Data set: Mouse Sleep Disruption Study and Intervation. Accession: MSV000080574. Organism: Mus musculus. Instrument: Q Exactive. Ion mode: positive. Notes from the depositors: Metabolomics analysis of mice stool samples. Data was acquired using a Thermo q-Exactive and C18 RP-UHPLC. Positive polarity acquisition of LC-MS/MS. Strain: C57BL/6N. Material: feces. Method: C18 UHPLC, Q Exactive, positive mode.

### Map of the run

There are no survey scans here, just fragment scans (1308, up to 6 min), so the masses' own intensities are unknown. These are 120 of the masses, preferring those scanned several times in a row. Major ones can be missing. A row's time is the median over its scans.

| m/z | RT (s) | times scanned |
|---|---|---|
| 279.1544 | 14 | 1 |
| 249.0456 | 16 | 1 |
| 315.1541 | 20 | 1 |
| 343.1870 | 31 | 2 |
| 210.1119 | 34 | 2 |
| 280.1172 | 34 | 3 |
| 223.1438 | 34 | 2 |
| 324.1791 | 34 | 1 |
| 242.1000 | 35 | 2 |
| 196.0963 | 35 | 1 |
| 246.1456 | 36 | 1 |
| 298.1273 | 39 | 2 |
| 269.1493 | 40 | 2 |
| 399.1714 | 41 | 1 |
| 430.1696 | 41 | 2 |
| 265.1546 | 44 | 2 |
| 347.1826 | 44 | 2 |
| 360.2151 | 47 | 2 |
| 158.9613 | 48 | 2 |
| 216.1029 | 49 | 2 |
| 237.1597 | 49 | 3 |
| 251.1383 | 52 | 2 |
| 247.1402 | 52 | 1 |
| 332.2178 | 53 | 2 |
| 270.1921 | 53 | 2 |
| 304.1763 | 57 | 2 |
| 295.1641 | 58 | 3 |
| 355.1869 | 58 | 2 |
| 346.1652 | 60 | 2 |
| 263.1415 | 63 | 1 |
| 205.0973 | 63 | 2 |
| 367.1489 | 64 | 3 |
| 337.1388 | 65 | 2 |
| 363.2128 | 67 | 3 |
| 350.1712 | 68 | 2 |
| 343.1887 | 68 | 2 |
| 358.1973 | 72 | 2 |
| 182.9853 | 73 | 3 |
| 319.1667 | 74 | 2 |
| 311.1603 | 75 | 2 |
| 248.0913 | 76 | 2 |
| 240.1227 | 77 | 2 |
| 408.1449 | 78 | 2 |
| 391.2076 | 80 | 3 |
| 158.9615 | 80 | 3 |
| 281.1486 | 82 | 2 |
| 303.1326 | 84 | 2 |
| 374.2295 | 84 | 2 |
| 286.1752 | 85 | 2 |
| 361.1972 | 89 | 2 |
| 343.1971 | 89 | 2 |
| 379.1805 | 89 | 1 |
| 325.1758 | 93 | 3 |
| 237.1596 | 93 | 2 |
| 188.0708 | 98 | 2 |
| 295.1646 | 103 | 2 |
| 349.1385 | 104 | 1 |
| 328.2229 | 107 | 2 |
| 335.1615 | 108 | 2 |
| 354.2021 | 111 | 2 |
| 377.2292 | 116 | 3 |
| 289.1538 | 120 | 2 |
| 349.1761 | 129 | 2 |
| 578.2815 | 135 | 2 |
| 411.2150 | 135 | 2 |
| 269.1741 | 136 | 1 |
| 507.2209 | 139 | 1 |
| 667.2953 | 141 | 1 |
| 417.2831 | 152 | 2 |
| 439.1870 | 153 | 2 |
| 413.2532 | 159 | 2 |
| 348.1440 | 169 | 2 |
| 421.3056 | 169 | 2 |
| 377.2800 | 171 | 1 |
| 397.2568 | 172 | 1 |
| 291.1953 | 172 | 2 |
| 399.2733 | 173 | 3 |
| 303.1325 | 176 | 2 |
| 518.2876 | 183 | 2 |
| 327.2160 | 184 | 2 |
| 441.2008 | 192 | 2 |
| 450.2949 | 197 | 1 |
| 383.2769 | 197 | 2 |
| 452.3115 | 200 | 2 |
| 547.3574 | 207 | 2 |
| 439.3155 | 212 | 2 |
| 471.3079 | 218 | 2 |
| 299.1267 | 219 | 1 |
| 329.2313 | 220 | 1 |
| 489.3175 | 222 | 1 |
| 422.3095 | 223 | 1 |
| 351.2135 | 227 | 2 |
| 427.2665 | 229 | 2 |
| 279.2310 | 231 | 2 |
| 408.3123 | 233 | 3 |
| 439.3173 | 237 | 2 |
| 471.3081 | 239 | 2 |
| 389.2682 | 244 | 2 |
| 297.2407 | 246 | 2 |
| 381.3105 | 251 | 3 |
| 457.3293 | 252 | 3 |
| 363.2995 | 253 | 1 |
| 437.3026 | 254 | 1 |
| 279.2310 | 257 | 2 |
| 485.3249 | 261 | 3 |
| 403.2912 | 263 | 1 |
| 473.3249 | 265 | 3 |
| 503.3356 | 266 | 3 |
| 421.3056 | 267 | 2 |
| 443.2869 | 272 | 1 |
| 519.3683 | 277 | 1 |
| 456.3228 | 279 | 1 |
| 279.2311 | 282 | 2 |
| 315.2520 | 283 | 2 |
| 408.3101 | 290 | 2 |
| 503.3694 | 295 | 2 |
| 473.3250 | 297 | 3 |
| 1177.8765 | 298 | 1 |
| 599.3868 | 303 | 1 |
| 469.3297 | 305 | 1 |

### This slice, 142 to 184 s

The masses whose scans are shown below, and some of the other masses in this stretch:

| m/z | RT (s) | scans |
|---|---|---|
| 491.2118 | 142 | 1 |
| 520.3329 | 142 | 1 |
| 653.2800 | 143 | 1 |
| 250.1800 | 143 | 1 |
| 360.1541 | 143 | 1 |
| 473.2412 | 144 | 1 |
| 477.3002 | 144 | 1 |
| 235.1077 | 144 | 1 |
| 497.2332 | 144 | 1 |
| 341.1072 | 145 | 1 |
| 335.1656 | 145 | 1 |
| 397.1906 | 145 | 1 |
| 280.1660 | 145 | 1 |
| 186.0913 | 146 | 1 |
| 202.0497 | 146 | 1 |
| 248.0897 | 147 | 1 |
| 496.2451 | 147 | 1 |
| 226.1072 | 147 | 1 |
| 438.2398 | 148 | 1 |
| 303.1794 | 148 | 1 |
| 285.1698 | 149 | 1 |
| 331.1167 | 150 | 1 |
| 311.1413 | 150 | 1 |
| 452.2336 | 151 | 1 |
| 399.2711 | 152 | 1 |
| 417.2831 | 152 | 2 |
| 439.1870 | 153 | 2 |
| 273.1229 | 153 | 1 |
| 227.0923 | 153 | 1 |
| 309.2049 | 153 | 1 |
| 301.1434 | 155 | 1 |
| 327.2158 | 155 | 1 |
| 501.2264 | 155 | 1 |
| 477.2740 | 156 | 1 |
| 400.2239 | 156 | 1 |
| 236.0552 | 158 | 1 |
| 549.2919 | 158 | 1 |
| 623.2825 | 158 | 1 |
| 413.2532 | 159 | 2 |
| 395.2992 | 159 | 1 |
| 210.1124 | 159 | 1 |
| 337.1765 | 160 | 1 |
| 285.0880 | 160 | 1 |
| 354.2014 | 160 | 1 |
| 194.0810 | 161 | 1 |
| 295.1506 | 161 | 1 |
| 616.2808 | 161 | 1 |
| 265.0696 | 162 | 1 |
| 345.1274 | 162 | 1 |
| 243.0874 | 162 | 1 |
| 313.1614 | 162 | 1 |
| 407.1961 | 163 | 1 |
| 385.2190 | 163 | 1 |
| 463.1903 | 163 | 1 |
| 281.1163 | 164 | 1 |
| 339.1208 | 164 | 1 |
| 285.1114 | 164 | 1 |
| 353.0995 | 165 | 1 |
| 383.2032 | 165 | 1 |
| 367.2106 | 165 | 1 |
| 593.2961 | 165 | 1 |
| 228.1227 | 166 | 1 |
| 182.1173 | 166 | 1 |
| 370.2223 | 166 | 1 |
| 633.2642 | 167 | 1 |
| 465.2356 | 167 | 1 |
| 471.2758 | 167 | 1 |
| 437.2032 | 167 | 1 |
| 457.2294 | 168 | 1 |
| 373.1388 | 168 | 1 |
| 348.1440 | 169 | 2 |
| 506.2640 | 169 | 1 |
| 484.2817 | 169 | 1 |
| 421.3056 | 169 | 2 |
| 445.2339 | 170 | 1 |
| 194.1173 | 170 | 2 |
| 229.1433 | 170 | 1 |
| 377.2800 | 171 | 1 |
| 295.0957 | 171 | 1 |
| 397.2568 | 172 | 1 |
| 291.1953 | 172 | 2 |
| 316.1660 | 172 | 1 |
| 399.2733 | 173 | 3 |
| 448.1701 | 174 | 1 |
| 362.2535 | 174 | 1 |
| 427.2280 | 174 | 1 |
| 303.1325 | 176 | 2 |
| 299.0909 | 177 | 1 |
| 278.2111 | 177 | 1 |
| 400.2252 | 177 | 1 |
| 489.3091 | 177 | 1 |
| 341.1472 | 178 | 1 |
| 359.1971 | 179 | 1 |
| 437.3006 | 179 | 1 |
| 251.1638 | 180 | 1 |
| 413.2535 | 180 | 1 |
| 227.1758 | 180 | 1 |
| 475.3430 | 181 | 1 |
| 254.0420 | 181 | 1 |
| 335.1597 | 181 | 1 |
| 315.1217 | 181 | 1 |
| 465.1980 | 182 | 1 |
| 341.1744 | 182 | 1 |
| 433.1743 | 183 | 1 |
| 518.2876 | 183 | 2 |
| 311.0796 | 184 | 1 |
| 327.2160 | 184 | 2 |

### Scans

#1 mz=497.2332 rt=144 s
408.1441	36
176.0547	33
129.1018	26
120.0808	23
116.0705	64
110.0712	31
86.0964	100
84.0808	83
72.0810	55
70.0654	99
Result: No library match. No confident formula. Small ions: 120.0808 C8H10N+, 116.0705 C5H10NO2+, 86.0964 C5H12N+, 84.0808 C5H10N+, 72.0810 C4H10N+, 70.0654 C4H8N+.

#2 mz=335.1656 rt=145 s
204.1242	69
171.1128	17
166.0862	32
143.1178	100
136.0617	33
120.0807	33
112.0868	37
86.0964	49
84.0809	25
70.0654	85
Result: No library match. No confident formula. Small ions: 120.0807 C8H10N+, 86.0964 C5H12N+, 84.0809 C5H10N+, 70.0654 C4H8N+.

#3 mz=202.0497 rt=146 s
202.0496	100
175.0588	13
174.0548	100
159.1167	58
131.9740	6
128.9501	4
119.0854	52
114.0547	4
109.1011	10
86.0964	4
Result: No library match. No confident formula. Mass differences fit CO to 174.0548.

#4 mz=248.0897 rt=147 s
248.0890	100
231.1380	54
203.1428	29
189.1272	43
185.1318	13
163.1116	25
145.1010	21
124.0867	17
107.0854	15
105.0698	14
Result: Best ion formula, uncertain: C11H15NNaO4+. Another ion of the same compound would help confirm this.

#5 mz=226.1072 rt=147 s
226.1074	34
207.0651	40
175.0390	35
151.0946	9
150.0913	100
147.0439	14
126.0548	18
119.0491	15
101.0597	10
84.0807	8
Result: C11H16NO4+; most likely C11H15NO4 as [M+H]+. No structure assigned. (p = 0.81).
Annotated peaks: 84.0807 = C5H10N+ | 101.0597 = C5H9O2+ | 119.0491 = C8H7O+ | 126.0548 = C6H8NO2+ | 147.0439 = C9H7O2+ | 150.0913 = C9H12NO+ loss of C2H4O3 | 226.1074 = C11H16NO4+ precursor

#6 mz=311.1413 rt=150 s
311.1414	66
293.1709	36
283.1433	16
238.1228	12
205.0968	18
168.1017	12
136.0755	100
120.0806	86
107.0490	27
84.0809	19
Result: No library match. No confident formula. Small ions: 120.0806 C8H10N+, 84.0809 C5H10N+.

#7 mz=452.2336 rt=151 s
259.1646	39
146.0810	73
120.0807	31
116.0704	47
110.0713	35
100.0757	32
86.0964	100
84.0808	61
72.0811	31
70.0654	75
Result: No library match. No confident formula. Small ions: 146.0810 C6H12NO3+, 120.0807 C8H10N+, 116.0704 C5H10NO2+, 86.0964 C5H12N+, 84.0808 C5H10N+, 72.0811 C4H10N+, 70.0654 C4H8N+.

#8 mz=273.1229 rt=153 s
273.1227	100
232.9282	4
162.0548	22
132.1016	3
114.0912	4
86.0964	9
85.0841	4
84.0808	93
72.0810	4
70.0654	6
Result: The ion is C15H17N2O3+. (p = 0.97).
Annotated peaks: 70.0654 = C4H8N+ | 72.0810 = C4H10N+ | 84.0808 = C5H10N+ | 86.0964 = C5H12N+ | 162.0548 = C9H8NO2+ | 273.1227 = C15H17N2O3+ precursor
Structure candidates for C15H16N2O3 [M+H]+, most likely first: N-(2-oxochromen-6-yl)piperidine-2-carboxamide, O=C(Nc1ccc2oc(=O)ccc2c1)C1CCCCN1: 0.10 | something else: 0.90

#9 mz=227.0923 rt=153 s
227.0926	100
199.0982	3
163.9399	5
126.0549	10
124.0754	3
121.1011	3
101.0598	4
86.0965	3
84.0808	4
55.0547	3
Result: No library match. No confident formula. Mass differences fit CO to 199.0982. Small ions: 121.1011 C9H13+, 84.0808 C5H10N+, 55.0547 C4H7+.

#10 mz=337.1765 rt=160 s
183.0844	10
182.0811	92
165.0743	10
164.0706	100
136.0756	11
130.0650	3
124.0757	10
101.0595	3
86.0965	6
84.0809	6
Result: C17H25N2O5+; most likely C17H24N2O5 as [M+H]+. No structure assigned. A better scan would help confirm this. (p = 0.78).
Annotated peaks: 84.0809 = C5H10N+ | 86.0965 = C5H12N+ | 124.0757 = C7H10NO+ | 136.0756 = C8H10NO+ | 164.0706 = C9H10NO2+ | 182.0811 = C9H12NO3+

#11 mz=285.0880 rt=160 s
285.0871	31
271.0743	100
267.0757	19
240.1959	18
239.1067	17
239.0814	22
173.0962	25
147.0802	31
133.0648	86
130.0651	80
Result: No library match. No confident formula. Small ions: 130.0651 C9H8N+.

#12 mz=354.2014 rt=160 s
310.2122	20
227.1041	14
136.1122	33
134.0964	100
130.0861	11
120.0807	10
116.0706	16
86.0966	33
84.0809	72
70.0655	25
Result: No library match. Candidate ion formulas, none certain: C17H28N3O5+ 0.80. If right, neutral C17H27N3O5, [M+H]+. Under C17H28N3O5+: fragments: 310.2122 C16H28N3O3+, 136.1122 C9H14N+, 134.0964 C9H12N+, 120.0807 C8H10N+, 116.0706 C5H10NO2+, 86.0966 C5H12N+, 84.0809 C5H10N+, 70.0655 C4H8N+. Mass differences fit CO2 to 310.2122.

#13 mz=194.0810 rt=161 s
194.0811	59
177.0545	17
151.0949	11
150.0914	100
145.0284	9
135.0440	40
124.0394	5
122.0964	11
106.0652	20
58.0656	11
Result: Best ion formula, uncertain: C10H12NO3+. (p = 0.54).
Annotated peaks: 58.0656 = C3H8N+ | 106.0652 = C7H8N+ loss of C3H4O3 | 122.0964 = C8H12N+ loss of C2O3 | 124.0394 = C6H6NO2+ loss of C4H6O | 135.0440 = C8H7O2+ loss of C2H5NO | 145.0284 = C9H5O2+ | 150.0914 = C9H12NO+ loss of CO2 | 177.0545 = C10H9O3+ loss of NH3 | 194.0811 = C10H12NO3+ precursor

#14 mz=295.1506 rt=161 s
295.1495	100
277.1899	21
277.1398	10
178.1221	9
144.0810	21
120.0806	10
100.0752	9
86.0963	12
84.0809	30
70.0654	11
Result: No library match. No confident formula. Mass differences fit H2O to 277.1398. Small ions: 86.0963 C5H12N+, 84.0809 C5H10N+, 70.0654 C4H8N+.

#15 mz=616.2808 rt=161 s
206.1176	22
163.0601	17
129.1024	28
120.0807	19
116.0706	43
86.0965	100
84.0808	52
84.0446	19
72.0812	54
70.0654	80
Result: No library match. No confident formula. Small ions: 129.1024 C6H13N2O+, 120.0807 C8H10N+, 116.0706 C5H10NO2+, 86.0965 C5H12N+, 84.0808 C5H10N+, 84.0446 C4H6NO+, 72.0812 C4H10N+, 70.0654 C4H8N+.

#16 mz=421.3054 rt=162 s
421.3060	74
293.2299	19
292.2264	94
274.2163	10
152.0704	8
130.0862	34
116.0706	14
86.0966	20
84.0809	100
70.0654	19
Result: Best ion formula, uncertain: C24H41N2O4+. A better scan would help confirm this. (p = 0.72).
Annotated peaks: 70.0654 = C4H8N+ | 84.0809 = C5H10N+ | 86.0966 = C5H12N+ | 116.0706 = C5H10NO2+ | 152.0704 = C8H10NO2+ | 274.2163 = C18H28NO+ | 292.2264 = C18H30NO2+ | 421.3060 = C24H41N2O4+ precursor

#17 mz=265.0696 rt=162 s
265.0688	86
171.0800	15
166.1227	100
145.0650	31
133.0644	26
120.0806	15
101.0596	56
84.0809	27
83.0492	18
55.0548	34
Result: Best ion formula, uncertain: C12H10N4NaO2+. Another ion of the same compound would help confirm this.

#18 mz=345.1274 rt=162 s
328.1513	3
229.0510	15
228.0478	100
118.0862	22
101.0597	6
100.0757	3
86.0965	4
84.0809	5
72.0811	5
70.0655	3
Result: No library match. No confident formula. Small ions: 118.0862 C5H12NO2+, 84.0809 C5H10N+.

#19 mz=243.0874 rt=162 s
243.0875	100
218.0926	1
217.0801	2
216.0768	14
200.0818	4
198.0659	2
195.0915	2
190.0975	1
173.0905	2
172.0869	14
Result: [M+H]+, C12H10N4O2, Cc1cc2nc3[nH]c(=O)[nH]c(=O)c3nc2cc1C, lumichrome [level 2].
Annotated peaks: 172.0869 = C10H10N3+ loss of C2HNO2 | 198.0659 = C11H8N3O+ loss of CH3NO | 200.0818 = C11H10N3O+ loss of HNCO | 216.0768 = C11H10N3O2+ loss of HCN | 243.0875 = C12H11N4O2+ precursor

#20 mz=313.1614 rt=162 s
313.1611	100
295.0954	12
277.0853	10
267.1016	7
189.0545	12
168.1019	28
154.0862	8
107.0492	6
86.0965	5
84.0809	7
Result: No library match. No confident formula. Small ions: 86.0965 C5H12N+, 84.0809 C5H10N+.

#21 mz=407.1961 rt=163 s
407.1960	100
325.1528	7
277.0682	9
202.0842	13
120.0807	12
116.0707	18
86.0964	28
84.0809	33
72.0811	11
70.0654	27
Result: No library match. No confident formula. Small ions: 120.0807 C8H10N+, 116.0707 C5H10NO2+, 86.0964 C5H12N+, 84.0809 C5H10N+, 72.0811 C4H10N+, 70.0654 C4H8N+.

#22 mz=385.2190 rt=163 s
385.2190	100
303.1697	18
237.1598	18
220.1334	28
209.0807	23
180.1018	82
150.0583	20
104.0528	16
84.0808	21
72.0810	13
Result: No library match. No confident formula. Small ions: 84.0808 C5H10N+, 72.0810 C4H10N+.

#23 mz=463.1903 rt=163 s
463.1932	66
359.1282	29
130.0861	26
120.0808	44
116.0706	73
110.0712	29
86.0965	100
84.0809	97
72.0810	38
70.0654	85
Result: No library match. Candidate ion formulas, none certain: C19H31N2O11+ 0.25. Small ions: 120.0808 C8H10N+, 116.0706 C5H10NO2+, 86.0965 C5H12N+, 84.0809 C5H10N+, 72.0810 C4H10N+, 70.0654 C4H8N+.

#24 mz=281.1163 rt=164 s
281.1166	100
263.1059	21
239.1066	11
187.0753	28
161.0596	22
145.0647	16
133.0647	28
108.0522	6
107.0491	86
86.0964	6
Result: The ion is C18H17O3+. (p = 1.00).
Annotated peaks: 107.0491 = C7H7O+ | 133.0647 = C9H9O+ | 145.0647 = C10H9O+ | 161.0596 = C10H9O2+ | 187.0753 = C12H11O2+ loss of C6H6O | 239.1066 = C16H15O2+ loss of C2H2O | 263.1059 = C18H15O2+ loss of H2O | 281.1166 = C18H17O3+ precursor
Structure candidates, most likely first: Enterolactone, O=C1OCC(Cc2cccc(O)c2)C1Cc1cccc(O)c1 as [M+H-H2O]+: 0.24 | O=CC(=Cc1ccc(O)cc1)CC=Cc1ccc(O)cc1 as [M+H]+: 0.09 | something else: 0.67

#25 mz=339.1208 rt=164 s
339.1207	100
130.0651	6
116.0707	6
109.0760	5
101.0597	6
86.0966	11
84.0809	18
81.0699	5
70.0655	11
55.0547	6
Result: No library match. Candidate ion formulas, none certain: C12H23N2O7S+ 0.08. Small ions: 130.0651 C9H8N+, 116.0707 C5H10NO2+, 109.0760 C6H9N2+, 86.0966 C5H12N+, 84.0809 C5H10N+, 81.0699 C6H9+, 70.0655 C4H8N+, 55.0547 C4H7+.

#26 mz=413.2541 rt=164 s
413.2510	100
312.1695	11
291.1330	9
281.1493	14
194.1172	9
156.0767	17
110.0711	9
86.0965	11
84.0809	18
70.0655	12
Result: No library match. No confident formula. Small ions: 86.0965 C5H12N+, 84.0809 C5H10N+, 70.0655 C4H8N+.

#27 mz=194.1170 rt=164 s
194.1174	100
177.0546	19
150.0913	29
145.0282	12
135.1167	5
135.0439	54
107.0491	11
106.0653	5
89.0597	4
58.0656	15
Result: Best ion formula, uncertain: C11H16NO2+. (p = 0.79).
Annotated peaks: 58.0656 = C3H8N+ | 106.0653 = C7H8N+ loss of C4H8O2 | 107.0491 = C7H7O+ loss of C4H9NO | 135.0439 = C8H7O2+ loss of C3H9N | 135.1167 = C10H15+ loss of CHNO2 | 150.0913 = C9H12NO+ loss of C2H4O | 194.1174 = C11H16NO2+ precursor
Structure candidates for C11H16NO2 [M]+, most likely first: (4-carboxyphenyl)methyl-trimethylazanium, C[N+](C)(C)Cc1ccc(C(=O)O)cc1: 0.16 | something else: 0.84

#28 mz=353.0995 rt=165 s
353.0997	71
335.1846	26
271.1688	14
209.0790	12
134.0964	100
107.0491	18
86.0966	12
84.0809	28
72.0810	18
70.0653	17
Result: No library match. No confident formula. Small ions: 134.0964 C9H12N+, 86.0966 C5H12N+, 84.0809 C5H10N+, 72.0810 C4H10N+, 70.0653 C4H8N+.

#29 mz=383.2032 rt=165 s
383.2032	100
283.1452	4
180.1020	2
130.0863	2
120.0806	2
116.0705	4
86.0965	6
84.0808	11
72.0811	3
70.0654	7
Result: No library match. No confident formula. Small ions: 120.0806 C8H10N+, 116.0705 C5H10NO2+, 86.0965 C5H12N+, 84.0808 C5H10N+, 72.0811 C4H10N+, 70.0654 C4H8N+.

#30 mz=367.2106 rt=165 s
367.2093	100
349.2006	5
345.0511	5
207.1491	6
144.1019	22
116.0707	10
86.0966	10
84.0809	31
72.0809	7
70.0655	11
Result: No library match. No confident formula. Mass differences fit H2O to 349.2006. Small ions: 116.0707 C5H10NO2+, 86.0966 C5H12N+, 84.0809 C5H10N+, 72.0809 C4H10N+, 70.0655 C4H8N+.

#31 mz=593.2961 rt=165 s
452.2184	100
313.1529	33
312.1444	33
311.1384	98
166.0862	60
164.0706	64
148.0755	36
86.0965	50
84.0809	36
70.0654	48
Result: C32H41N4O7+; most likely C32H40N4O7 as [M+H]+. No structure assigned. (p = 0.83). Class: Tetrapyrroles and derivatives.
Annotated peaks: 70.0654 = C4H8N+ | 84.0809 = C5H10N+ | 86.0965 = C5H12N+ | 148.0755 = C9H10NO+ | 164.0706 = C9H10NO2+ | 166.0862 = C9H12NO2+ | 311.1384 = C18H19N2O3+ | 313.1529 = C18H21N2O3+ | 452.2184 = C25H30N3O5+

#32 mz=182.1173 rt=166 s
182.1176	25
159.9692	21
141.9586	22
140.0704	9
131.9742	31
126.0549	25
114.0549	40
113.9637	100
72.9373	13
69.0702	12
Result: Best ion formula, uncertain: C10H16NO2+. A better scan would help confirm this. Some main peaks are unassigned, so the spectrum may be mixed.

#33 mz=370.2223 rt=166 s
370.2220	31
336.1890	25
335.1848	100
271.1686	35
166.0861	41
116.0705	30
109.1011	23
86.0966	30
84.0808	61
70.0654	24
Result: Best ion formula, uncertain: C19H32NO6+. A better scan would help confirm this. (p = 0.70).
Annotated peaks: 109.1011 = C8H13+ | 166.0861 = C9H12NO2+ | 271.1686 = C18H23O2+ | 335.1848 = C19H27O5+ loss of H2O + NH3 | 370.2220 = C19H32NO6+ precursor

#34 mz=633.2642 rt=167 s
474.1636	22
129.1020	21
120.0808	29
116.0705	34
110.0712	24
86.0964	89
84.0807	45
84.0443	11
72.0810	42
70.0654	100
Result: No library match. Candidate ion formulas, none certain: C23H45N4O14S+ 0.09. Small ions: 120.0808 C8H10N+, 116.0705 C5H10NO2+, 86.0964 C5H12N+, 84.0807 C5H10N+, 84.0443 C4H6NO+, 72.0810 C4H10N+, 70.0654 C4H8N+.

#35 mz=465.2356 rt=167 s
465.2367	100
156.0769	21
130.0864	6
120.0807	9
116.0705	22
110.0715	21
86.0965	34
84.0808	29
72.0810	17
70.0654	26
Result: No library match. No confident formula. Small ions: 120.0807 C8H10N+, 116.0705 C5H10NO2+, 86.0965 C5H12N+, 84.0808 C5H10N+, 72.0810 C4H10N+, 70.0654 C4H8N+.

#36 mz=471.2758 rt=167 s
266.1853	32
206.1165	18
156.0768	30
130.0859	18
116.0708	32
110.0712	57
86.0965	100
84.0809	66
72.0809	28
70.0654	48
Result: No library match. No confident formula. Small ions: 116.0708 C5H10NO2+, 86.0965 C5H12N+, 84.0809 C5H10N+, 72.0809 C4H10N+, 70.0654 C4H8N+.

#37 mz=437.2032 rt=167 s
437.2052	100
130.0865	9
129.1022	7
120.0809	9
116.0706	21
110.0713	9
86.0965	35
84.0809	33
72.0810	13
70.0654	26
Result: C23H30N2NaO5+; most likely C23H30N2O5 as [M+Na]+. No structure assigned. Another ion of the same compound would help confirm this. (p = 0.81).
Annotated peaks: 70.0654 = C4H8N+ | 72.0810 = C4H10N+ | 84.0809 = C5H10N+ | 86.0965 = C5H12N+ | 116.0706 = C5H10NO2+ | 120.0809 = C8H10N+ | 129.1022 = C6H13N2O+ | 437.2052 = C23H30N2NaO5+ precursor

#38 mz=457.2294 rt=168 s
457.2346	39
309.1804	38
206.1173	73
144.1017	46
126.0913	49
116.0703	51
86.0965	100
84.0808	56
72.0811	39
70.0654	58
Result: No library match. Candidate ion formulas, none certain: C20H33N4O8+ 0.16. Small ions: 116.0703 C5H10NO2+, 86.0965 C5H12N+, 84.0808 C5H10N+, 72.0811 C4H10N+, 70.0654 C4H8N+.

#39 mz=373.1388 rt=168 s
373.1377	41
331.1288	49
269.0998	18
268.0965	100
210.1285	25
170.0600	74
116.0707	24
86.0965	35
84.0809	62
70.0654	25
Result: C19H21N2O6+ fits the precursor's mass; [M+H]+ of C19H20N2O6. Structure not assigned.
Annotated peaks: 70.0654 = C4H8N+ | 84.0809 = C5H10N+ | 86.0965 = C5H12N+ | 116.0707 = C5H10NO2+ | 170.0600 = C11H8NO+ | 210.1285 = C15H16N+ | 268.0965 = C16H14NO3+ | 331.1288 = C17H19N2O5+ loss of C2H2O | 373.1377 = C19H21N2O6+ precursor

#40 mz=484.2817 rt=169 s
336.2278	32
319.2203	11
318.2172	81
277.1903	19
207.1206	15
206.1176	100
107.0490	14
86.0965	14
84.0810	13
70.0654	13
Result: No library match. No confident formula. Small ions: 86.0965 C5H12N+, 84.0810 C5H10N+, 70.0654 C4H8N+.

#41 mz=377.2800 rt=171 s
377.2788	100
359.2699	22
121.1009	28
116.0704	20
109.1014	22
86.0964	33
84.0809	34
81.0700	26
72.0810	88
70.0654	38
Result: Best ion formula, uncertain: C22H37N2O3+. A better scan would help confirm this. (p = 0.71).
Annotated peaks: 70.0654 = C4H8N+ | 72.0810 = C4H10N+ | 81.0700 = C6H9+ | 84.0809 = C5H10N+ | 86.0964 = C5H12N+ | 109.1014 = C8H13+ | 116.0704 = C5H10NO2+ | 121.1009 = C9H13+ | 359.2699 = C22H35N2O2+ loss of H2O | 377.2788 = C22H37N2O3+ precursor

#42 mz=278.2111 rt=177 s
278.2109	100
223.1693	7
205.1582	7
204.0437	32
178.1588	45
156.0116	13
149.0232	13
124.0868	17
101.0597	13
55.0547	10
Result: The ion is C17H28NO2+. (p = 0.99).
Annotated peaks: 55.0547 = C4H7+ | 101.0597 = C5H9O2+ | 178.1588 = C12H20N+ | 205.1582 = C14H21O+ loss of C3H7NO | 223.1693 = C14H23O2+ loss of C3H5N | 278.2109 = C17H28NO2+ precursor

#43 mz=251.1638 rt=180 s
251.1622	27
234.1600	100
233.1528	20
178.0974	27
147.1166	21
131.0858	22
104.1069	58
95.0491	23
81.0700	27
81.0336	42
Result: The ion is C15H23O3+. (p = 1.00).
Annotated peaks: 81.0336 = C5H5O+ | 81.0700 = C6H9+ | 95.0491 = C6H7O+ | 131.0858 = C10H11+ | 147.1166 = C11H15+ | 233.1528 = C15H21O2+ loss of H2O | 234.1600 = C15H22O2+• | 251.1622 = C15H23O3+ precursor
Structure candidates for C15H22O3 [M+H]+, most likely first: 11-(furan-2-yl)undec-9-enoic acid, O=C(O)CCCCCCCC=CCc1ccco1: 0.17 | something else: 0.83

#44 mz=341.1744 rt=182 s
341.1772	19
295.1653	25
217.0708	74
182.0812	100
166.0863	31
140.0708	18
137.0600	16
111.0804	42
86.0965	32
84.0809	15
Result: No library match. No confident formula. Small ions: 140.0708 C7H10NO2+, 86.0965 C5H12N+, 84.0809 C5H10N+.

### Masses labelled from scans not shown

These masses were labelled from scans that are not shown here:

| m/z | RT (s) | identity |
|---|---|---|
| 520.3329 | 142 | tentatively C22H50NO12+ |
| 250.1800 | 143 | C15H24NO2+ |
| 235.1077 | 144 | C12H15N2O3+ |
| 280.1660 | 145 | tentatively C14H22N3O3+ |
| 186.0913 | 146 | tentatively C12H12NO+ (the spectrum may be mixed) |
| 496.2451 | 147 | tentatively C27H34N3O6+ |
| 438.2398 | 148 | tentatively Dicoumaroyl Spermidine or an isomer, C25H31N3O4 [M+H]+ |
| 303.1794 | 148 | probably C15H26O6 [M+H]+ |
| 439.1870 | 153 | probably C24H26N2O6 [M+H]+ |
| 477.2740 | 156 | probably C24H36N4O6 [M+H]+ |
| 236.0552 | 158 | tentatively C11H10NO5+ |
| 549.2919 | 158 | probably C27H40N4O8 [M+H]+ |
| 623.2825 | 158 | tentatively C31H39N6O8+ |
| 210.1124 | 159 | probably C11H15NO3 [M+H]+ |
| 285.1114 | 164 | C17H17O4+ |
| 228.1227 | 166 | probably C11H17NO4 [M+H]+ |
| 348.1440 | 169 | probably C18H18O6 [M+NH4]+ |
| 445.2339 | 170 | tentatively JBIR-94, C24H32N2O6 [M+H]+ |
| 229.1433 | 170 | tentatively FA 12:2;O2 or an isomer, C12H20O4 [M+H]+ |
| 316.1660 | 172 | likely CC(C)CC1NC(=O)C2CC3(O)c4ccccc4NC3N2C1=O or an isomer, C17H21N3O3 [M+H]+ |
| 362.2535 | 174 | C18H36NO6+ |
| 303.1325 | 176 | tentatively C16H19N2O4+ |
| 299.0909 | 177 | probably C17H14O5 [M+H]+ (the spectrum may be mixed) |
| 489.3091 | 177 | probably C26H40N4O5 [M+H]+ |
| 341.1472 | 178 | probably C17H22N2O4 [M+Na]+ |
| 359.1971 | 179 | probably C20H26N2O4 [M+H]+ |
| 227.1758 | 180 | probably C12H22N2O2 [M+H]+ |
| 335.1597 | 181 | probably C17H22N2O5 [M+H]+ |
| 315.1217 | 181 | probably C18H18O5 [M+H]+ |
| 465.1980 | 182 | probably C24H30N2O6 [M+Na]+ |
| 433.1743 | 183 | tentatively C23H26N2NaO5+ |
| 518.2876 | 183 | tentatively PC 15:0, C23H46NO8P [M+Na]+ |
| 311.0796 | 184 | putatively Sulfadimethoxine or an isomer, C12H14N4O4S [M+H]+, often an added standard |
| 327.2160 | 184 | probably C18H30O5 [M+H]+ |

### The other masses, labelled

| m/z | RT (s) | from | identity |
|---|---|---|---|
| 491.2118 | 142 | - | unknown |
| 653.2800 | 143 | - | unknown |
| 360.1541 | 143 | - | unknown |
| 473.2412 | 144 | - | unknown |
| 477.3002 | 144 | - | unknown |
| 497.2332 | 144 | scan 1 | unknown |
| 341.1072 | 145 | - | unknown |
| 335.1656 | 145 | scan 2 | unknown |
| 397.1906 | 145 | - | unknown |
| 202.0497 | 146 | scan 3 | unknown |
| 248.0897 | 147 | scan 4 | tentatively C11H15NNaO4+ |
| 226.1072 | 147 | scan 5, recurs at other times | probably C11H15NO4 [M+H]+ (perhaps background, or a peak's tail) |
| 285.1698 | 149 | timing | probably [M+H-H2O]+ of the molecule that gives 303.1794 (C15H26O6) |
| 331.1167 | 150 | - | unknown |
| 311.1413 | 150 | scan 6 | unknown |
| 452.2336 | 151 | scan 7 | unknown |
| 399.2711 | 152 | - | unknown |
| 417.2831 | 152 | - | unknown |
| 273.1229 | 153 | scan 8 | C15H17N2O3+ |
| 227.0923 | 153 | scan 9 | unknown |
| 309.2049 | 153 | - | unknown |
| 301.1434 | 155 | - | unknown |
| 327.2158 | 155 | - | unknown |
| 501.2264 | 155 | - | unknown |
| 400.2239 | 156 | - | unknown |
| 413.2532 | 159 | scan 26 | unknown |
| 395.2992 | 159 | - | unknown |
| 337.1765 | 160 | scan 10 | probably C17H24N2O5 [M+H]+ |
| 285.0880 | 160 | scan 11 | unknown |
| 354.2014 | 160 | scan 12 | unknown |
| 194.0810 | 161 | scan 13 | tentatively C10H12NO3+ |
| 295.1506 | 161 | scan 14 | unknown |
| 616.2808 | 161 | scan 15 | unknown |
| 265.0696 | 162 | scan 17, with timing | probably [M+Na]+ of the molecule that gives 243.0874 (putatively lumichrome) |
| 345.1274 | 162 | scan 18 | unknown |
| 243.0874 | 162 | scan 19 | putatively lumichrome, C12H10N4O2 [M+H]+ |
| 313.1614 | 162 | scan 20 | unknown |
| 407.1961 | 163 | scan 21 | unknown |
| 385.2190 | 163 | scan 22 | unknown |
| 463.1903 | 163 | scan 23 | unknown |
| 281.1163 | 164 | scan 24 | C18H17O3+ |
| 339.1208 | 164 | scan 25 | unknown |
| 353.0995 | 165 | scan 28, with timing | probably [M+Na]+ of the molecule that gives 348.1440 (C18H18O6) |
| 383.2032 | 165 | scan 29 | unknown |
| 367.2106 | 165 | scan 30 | unknown |
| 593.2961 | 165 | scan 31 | probably C32H40N4O7 [M+H]+ |
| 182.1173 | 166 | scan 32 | tentatively C10H16NO2+ (the spectrum may be mixed) |
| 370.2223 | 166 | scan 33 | tentatively C19H32NO6+ |
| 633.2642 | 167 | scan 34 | unknown |
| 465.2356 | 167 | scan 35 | unknown |
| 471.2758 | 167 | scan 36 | unknown |
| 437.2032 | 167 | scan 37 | probably C23H30N2O5 [M+Na]+ |
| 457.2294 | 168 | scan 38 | unknown |
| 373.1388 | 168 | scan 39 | probably C19H20N2O6 [M+H]+ |
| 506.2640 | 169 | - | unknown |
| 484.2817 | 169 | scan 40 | unknown |
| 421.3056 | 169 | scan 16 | tentatively C24H41N2O4+ |
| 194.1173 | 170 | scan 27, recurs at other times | tentatively C11H16NO2+ (perhaps background, or a peak's tail) |
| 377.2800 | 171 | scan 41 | tentatively C22H37N2O3+ |
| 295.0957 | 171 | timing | probably [M+H-2H2O]+ of the molecule that gives 348.1440 (C18H18O6) |
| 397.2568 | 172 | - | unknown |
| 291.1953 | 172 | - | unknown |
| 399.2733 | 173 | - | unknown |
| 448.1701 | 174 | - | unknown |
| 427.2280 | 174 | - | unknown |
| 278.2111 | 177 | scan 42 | C17H28NO2+ |
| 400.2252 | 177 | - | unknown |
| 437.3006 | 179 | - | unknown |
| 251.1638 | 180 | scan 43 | C15H23O3+ |
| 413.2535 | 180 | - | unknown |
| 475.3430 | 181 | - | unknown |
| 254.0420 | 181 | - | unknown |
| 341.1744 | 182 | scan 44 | unknown |

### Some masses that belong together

- At 148 s, 2 masses probably come from one molecule, C15H26O6: 303.1794 [M+H]+ and 285.1698 [M+H-H2O]+.
- At 162 s, 2 masses probably come from one molecule, putatively lumichrome (C12H10N4O2): 243.0874 [M+H]+ and 265.0696 [M+Na]+.
- At 169 s, 3 masses probably come from one molecule, C18H18O6: 348.1440 [M+NH4]+, 353.0995 [M+Na]+ and 295.0957 [M+H-2H2O]+.